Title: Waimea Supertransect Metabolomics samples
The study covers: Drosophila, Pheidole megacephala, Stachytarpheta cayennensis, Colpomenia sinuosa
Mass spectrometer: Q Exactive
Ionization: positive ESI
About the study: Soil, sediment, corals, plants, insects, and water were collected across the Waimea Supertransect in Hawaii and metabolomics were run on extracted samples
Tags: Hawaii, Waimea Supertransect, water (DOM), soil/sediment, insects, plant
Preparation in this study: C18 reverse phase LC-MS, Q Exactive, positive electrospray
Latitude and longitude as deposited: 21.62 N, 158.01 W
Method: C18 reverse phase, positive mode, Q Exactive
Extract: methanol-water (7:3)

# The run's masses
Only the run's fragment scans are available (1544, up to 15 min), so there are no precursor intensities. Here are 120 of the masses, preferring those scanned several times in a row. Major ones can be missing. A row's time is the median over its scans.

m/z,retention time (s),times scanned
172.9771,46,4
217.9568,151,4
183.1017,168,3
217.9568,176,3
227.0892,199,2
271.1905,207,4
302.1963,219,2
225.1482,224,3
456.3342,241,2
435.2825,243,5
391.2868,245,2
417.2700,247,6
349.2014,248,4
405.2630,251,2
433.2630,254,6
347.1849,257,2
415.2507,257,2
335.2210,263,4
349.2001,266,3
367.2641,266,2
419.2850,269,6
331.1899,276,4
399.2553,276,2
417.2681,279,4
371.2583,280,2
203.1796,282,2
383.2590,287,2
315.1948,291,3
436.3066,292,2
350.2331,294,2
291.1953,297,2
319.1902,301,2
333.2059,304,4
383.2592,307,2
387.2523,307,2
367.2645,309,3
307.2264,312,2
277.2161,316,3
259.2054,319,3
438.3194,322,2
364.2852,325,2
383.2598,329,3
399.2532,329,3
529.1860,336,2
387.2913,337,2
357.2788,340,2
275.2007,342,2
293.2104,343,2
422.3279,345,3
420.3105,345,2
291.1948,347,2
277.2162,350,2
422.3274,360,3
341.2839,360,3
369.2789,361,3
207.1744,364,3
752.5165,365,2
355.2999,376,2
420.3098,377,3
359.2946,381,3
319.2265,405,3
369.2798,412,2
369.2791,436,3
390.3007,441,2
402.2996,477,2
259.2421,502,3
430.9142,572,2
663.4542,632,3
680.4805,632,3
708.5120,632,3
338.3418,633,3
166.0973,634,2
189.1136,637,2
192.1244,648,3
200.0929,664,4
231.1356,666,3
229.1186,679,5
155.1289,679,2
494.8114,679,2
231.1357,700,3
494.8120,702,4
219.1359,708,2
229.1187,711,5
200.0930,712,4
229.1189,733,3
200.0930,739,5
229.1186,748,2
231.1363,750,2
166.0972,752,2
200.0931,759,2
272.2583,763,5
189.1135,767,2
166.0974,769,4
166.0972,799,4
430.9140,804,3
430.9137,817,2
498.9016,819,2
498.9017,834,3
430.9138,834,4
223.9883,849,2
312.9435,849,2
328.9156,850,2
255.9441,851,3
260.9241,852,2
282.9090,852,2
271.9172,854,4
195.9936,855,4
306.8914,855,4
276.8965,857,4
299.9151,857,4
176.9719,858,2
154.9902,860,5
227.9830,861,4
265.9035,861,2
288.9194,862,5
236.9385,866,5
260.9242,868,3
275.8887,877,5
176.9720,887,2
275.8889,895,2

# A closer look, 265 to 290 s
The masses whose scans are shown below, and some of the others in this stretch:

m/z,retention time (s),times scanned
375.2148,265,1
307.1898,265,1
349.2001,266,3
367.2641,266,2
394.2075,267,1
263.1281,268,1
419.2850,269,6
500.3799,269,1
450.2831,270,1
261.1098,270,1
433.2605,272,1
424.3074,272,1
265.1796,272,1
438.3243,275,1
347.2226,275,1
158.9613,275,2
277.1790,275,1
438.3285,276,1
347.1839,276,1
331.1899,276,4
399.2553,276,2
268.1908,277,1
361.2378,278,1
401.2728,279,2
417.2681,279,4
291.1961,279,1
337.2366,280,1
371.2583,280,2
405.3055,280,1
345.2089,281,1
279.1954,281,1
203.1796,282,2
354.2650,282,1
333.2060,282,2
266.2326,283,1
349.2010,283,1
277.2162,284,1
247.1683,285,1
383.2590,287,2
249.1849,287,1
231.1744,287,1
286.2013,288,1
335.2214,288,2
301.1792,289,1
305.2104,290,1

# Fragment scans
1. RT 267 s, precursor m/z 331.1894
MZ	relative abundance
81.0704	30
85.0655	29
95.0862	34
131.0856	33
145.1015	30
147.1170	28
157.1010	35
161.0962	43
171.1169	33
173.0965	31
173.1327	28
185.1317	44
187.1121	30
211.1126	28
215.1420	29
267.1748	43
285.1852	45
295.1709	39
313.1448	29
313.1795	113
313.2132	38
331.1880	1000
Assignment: Precursor loses H2O to 313.1795, CH2O2 to 285.1852, CH2O2 + H2O to 267.1748, C6H10O4 to 185.1317. Fragments with one fitting formula: 171.1169 C13H15+, 157.1010 C12H13+, 131.0856 C10H11+, 95.0862 C7H11+, 81.0704 C6H9+.

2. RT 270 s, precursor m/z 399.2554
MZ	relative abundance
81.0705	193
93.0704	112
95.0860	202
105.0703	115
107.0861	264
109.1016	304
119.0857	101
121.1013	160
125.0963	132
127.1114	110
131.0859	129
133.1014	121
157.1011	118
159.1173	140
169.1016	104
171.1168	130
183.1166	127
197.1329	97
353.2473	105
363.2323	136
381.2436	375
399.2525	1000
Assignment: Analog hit: Gitoxigenin | CC12CCC(O)CC1CCC1C2CCC2(C)C(C3=CC(=O)OC3)C(O)CC12O | [M+H-H2O]+ | delta +26.0157 | +C2H2. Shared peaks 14, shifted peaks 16. Ion formula C25H35O4+. Treat the relationship as a lead only.

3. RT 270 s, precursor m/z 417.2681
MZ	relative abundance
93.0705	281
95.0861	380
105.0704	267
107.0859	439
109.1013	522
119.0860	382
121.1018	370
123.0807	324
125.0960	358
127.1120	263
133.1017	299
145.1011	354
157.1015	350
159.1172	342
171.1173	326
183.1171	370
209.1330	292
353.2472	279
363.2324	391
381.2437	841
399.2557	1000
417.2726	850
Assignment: Fragments with one fitting formula: 145.1011 C11H13+, 119.0860 C9H11+, 109.1013 C8H13+, 107.0859 C8H11+, 95.0861 C7H11+.

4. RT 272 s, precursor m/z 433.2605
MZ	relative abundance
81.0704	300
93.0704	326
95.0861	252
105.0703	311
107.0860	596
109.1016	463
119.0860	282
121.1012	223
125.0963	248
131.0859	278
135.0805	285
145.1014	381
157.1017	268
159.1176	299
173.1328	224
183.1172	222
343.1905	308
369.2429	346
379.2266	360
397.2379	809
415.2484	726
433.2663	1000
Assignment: Ion formula C25H37O6+; adduct and structure open. (p = 0.98)

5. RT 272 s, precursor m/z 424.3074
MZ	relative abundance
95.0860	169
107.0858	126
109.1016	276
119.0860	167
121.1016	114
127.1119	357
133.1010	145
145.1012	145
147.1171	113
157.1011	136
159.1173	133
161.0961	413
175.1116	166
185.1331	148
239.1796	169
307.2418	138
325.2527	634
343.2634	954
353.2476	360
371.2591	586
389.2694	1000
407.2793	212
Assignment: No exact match. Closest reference: Dehydrocholic acid, CC(CCC(=O)O)C1CCC2C3C(=O)CC4CC(=O)CCC4(C)C3CC(=O)C12C ([M+NH4]+ 420.2744), shifted by +4.0313 (+H4). 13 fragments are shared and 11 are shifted. Formula C24H38O5, [M+NH4]+. The formula is firmer than the structure.

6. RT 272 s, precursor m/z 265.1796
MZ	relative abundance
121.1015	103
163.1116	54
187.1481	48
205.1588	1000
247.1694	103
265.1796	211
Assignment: Ion formula C16H25O3+; adduct and structure open. (p = 1.00)

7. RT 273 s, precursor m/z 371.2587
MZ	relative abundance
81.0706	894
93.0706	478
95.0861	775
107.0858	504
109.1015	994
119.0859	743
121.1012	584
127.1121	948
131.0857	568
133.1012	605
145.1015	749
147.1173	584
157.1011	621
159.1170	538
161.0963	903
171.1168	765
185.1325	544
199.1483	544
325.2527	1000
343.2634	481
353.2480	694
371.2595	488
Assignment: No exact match. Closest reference: 7-hydroxy-10-(hydroxymethyl)-4,8,11,15-tetramethylbicyclo[11.2.0]pentadeca-4,8,14-trien-6-one, CC1=CC(=O)C(O)C(C)=CC(CO)C(C)CC2C=C(C)C2CC1 ([M+H-H2O]+ 301.2162), shifted by +70.0419 (+C4H6O). 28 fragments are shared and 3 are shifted. That gives C24H35O3+. The formula is firmer than the structure.

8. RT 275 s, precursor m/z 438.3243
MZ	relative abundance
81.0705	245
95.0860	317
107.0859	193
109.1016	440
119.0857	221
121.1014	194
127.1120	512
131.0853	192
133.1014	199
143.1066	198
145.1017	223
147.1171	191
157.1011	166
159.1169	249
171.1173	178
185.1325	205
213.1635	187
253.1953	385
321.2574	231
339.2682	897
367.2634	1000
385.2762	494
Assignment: Fragments with one fitting formula: 159.1169 C12H15+, 127.1120 C8H15O+, 109.1016 C8H13+, 95.0860 C7H11+, 81.0705 C6H9+.

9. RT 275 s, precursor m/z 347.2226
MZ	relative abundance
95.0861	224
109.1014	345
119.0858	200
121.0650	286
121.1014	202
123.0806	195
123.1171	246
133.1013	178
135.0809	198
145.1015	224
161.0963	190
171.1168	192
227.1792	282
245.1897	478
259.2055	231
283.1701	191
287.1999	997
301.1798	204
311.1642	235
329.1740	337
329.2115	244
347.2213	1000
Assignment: Ion formula C21H31O4+; adduct and structure open. (p = 0.98).
Structure candidates, most likely first:
  COC(=O)C1(C)CCCC2(C)C1CCC13CC(C)(CCC12)C(=O)C3=O as [M+H]+ (7%)
  CC(=O)OC1OC(OC(C)=O)C2CCC(C3(C)CCCC(C)(C)C3)=CC12 as [M+H-H2O]+ (4%)
  21-hydroxy-5beta-pregnane-3,11,20-trione, CC12CC(=O)C3C(CCC4CC(=O)CCC43C)C1CCC2C(=O)CO as [M+H]+ (4%)
  none of these (85%)

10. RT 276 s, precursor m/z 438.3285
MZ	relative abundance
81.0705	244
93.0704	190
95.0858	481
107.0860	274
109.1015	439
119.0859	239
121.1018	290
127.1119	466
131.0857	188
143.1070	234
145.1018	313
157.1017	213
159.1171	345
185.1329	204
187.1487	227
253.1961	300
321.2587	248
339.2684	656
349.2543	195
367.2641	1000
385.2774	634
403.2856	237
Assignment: Fragments with one fitting formula: 159.1171 C12H15+, 145.1018 C11H13+, 109.1015 C8H13+, 107.0860 C8H11+, 95.0858 C7H11+.

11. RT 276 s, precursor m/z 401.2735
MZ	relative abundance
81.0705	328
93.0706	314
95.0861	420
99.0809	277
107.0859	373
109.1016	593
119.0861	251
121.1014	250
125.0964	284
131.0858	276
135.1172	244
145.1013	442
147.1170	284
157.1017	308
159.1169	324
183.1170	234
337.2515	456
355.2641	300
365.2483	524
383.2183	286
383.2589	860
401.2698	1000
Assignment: Fragments with one fitting formula: 145.1013 C11H13+, 109.1016 C8H13+, 107.0859 C8H11+, 95.0861 C7H11+, 81.0705 C6H9+.

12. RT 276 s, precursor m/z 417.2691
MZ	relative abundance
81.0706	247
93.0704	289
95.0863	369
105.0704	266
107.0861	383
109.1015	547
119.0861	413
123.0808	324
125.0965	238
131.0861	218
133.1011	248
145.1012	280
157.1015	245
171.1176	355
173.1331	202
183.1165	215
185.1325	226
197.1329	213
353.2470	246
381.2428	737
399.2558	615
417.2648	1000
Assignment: Fragments with one fitting formula: 171.1176 C13H15+, 119.0861 C9H11+, 109.1015 C8H13+, 107.0861 C8H11+, 95.0863 C7H11+.

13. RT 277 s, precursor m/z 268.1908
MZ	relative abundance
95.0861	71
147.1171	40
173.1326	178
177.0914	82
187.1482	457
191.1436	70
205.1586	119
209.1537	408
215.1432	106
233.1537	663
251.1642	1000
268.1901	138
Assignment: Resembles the [M+NH4]+ spectrum of Ambrosic acid (C=C(C(=O)O)C1CC2(C)C(=O)CCC23OC1CC3C, m/z 282.1700); the precursor differs by +H2 -O. 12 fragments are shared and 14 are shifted. Formula C15H22O3, [M+NH4]+. The scaffold is a hypothesis.

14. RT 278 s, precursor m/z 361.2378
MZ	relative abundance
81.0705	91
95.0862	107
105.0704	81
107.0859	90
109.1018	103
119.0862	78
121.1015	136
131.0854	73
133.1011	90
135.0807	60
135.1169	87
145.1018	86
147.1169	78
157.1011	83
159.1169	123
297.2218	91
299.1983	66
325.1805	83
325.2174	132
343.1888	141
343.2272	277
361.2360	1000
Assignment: Precursor loses H2O to 343.2272, 2 H2O to 325.2174, CH2O2 + H2O to 297.2218. Fragments with one fitting formula: 159.1169 C12H15+, 133.1011 C10H13+, 109.1018 C8H13+, 95.0862 C7H11+, 81.0705 C6H9+.

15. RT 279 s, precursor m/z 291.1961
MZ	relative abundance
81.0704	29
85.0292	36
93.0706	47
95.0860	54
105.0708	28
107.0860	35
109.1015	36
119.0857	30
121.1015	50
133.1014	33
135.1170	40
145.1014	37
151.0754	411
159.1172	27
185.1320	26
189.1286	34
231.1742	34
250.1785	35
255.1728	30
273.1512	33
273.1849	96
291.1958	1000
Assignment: Ion formula C18H27O3+; adduct and structure open. (p = 0.98)

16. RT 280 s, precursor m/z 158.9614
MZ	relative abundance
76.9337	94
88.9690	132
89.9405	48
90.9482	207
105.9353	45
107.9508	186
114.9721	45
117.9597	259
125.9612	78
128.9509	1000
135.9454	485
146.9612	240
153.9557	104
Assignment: Likely salt cluster ion. (p = 0.80)

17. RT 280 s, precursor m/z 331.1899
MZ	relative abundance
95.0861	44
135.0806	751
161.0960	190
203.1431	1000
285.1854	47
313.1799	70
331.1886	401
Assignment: Ion formula C20H27O4+; adduct and structure open. (p = 1.00)

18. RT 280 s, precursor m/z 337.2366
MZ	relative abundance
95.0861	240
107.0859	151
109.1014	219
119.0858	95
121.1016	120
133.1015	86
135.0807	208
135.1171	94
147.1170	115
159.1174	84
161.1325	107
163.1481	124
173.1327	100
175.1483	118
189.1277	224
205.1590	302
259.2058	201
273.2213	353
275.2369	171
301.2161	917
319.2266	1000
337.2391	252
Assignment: Ion formula C20H33O4+; adduct and structure open. (p = 1.00)

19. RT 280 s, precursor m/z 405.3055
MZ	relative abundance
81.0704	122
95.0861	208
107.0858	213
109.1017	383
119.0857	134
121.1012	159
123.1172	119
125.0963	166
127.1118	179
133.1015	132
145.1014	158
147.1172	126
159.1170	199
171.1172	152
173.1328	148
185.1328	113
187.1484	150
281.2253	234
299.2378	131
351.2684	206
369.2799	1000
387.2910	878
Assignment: Fragments with one fitting formula: 159.1170 C12H15+, 125.0963 C8H13O+, 109.1017 C8H13+, 107.0858 C8H11+, 95.0861 C7H11+.

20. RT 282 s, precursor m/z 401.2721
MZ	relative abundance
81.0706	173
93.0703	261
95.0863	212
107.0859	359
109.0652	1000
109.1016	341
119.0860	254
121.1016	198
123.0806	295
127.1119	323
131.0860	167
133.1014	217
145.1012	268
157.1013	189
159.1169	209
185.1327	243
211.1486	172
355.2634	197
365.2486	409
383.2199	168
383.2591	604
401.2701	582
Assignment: Fragments with one fitting formula: 145.1012 C11H13+, 109.1016 C8H13+, 109.0652 C7H9O+, 107.0859 C8H11+, 93.0703 C7H9+.

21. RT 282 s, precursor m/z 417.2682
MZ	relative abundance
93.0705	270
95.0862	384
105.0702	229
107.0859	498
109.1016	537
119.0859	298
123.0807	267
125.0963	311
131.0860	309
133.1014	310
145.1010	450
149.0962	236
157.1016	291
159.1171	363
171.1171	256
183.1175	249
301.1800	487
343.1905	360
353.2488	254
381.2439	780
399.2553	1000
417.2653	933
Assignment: Fragments with one fitting formula: 159.1171 C12H15+, 145.1010 C11H13+, 109.1016 C8H13+, 107.0859 C8H11+, 95.0862 C7H11+.

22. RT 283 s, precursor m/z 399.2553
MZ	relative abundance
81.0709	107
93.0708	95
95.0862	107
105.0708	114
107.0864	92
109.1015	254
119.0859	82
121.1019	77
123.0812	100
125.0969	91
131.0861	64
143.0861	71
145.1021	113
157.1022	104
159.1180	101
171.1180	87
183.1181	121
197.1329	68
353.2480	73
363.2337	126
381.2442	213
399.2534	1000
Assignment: Tentative composition C25H35O4+. Another ion of the same compound would help confirm this. (p = 0.55)

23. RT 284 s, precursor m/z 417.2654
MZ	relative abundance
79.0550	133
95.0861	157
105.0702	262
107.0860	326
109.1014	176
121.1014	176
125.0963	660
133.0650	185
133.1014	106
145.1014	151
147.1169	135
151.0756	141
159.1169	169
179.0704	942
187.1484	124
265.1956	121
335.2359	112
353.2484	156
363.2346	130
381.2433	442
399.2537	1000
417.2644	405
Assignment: Ion formula C25H37O5+; adduct and structure open. (p = 0.98)

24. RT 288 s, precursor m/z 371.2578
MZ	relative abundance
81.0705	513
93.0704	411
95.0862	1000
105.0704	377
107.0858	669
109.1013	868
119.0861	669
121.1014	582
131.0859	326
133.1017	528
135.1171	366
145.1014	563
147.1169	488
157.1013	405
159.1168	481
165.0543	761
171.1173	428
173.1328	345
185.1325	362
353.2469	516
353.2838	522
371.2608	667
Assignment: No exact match. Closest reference: Bufalin, CC12CCC(O)CC1CCC1C2CCC2(C)C(c3ccc(=O)oc3)CCC12O ([M+H]+ 387.2530), shifted by -15.9949 (-O). (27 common, 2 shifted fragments) Ion C24H35O3+, neutral C24H34O3. The link is tentative.

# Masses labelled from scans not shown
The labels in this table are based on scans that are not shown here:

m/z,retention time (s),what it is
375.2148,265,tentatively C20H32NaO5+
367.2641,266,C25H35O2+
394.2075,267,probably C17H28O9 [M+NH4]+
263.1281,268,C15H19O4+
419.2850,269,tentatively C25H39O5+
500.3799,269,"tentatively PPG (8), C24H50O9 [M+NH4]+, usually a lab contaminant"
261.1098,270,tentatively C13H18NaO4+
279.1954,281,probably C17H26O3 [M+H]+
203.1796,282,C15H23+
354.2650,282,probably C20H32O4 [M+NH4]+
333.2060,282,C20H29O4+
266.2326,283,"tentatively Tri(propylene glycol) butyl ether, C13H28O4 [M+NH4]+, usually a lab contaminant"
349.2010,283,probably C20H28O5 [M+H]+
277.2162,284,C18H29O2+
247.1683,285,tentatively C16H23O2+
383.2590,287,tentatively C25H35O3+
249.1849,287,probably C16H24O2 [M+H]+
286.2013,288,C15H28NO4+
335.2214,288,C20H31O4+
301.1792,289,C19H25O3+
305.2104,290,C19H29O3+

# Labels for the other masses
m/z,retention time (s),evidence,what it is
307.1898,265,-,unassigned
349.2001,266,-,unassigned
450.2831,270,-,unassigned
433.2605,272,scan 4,C25H37O6+
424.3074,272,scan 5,probably C24H38O5 [M+NH4]+
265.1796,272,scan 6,C16H25O3+
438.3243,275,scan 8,unassigned
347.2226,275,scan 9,C21H31O4+
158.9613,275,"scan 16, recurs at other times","probably a salt cluster ion (perhaps background, or a peak's tail)"
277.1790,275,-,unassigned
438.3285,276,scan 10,unassigned
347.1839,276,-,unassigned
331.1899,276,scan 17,C20H27O4+
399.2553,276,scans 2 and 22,C25H35O4+
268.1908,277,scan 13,probably C15H22O3 [M+NH4]+
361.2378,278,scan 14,unassigned
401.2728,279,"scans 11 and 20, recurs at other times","unassigned (perhaps background, or a peak's tail)"
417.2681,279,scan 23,C25H37O5+
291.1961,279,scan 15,C18H27O3+
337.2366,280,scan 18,C20H33O4+
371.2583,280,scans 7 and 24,probably C24H34O3 [M+H]+
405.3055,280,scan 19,unassigned
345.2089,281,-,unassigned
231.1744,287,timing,probably [M+H-H2O]+ of the molecule that gives 249.1849 (C16H24O2)

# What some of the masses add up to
- At 287 s, 2 masses probably come from one molecule, C16H24O2: 249.1849 [M+H]+ and 231.1744 [M+H-H2O]+.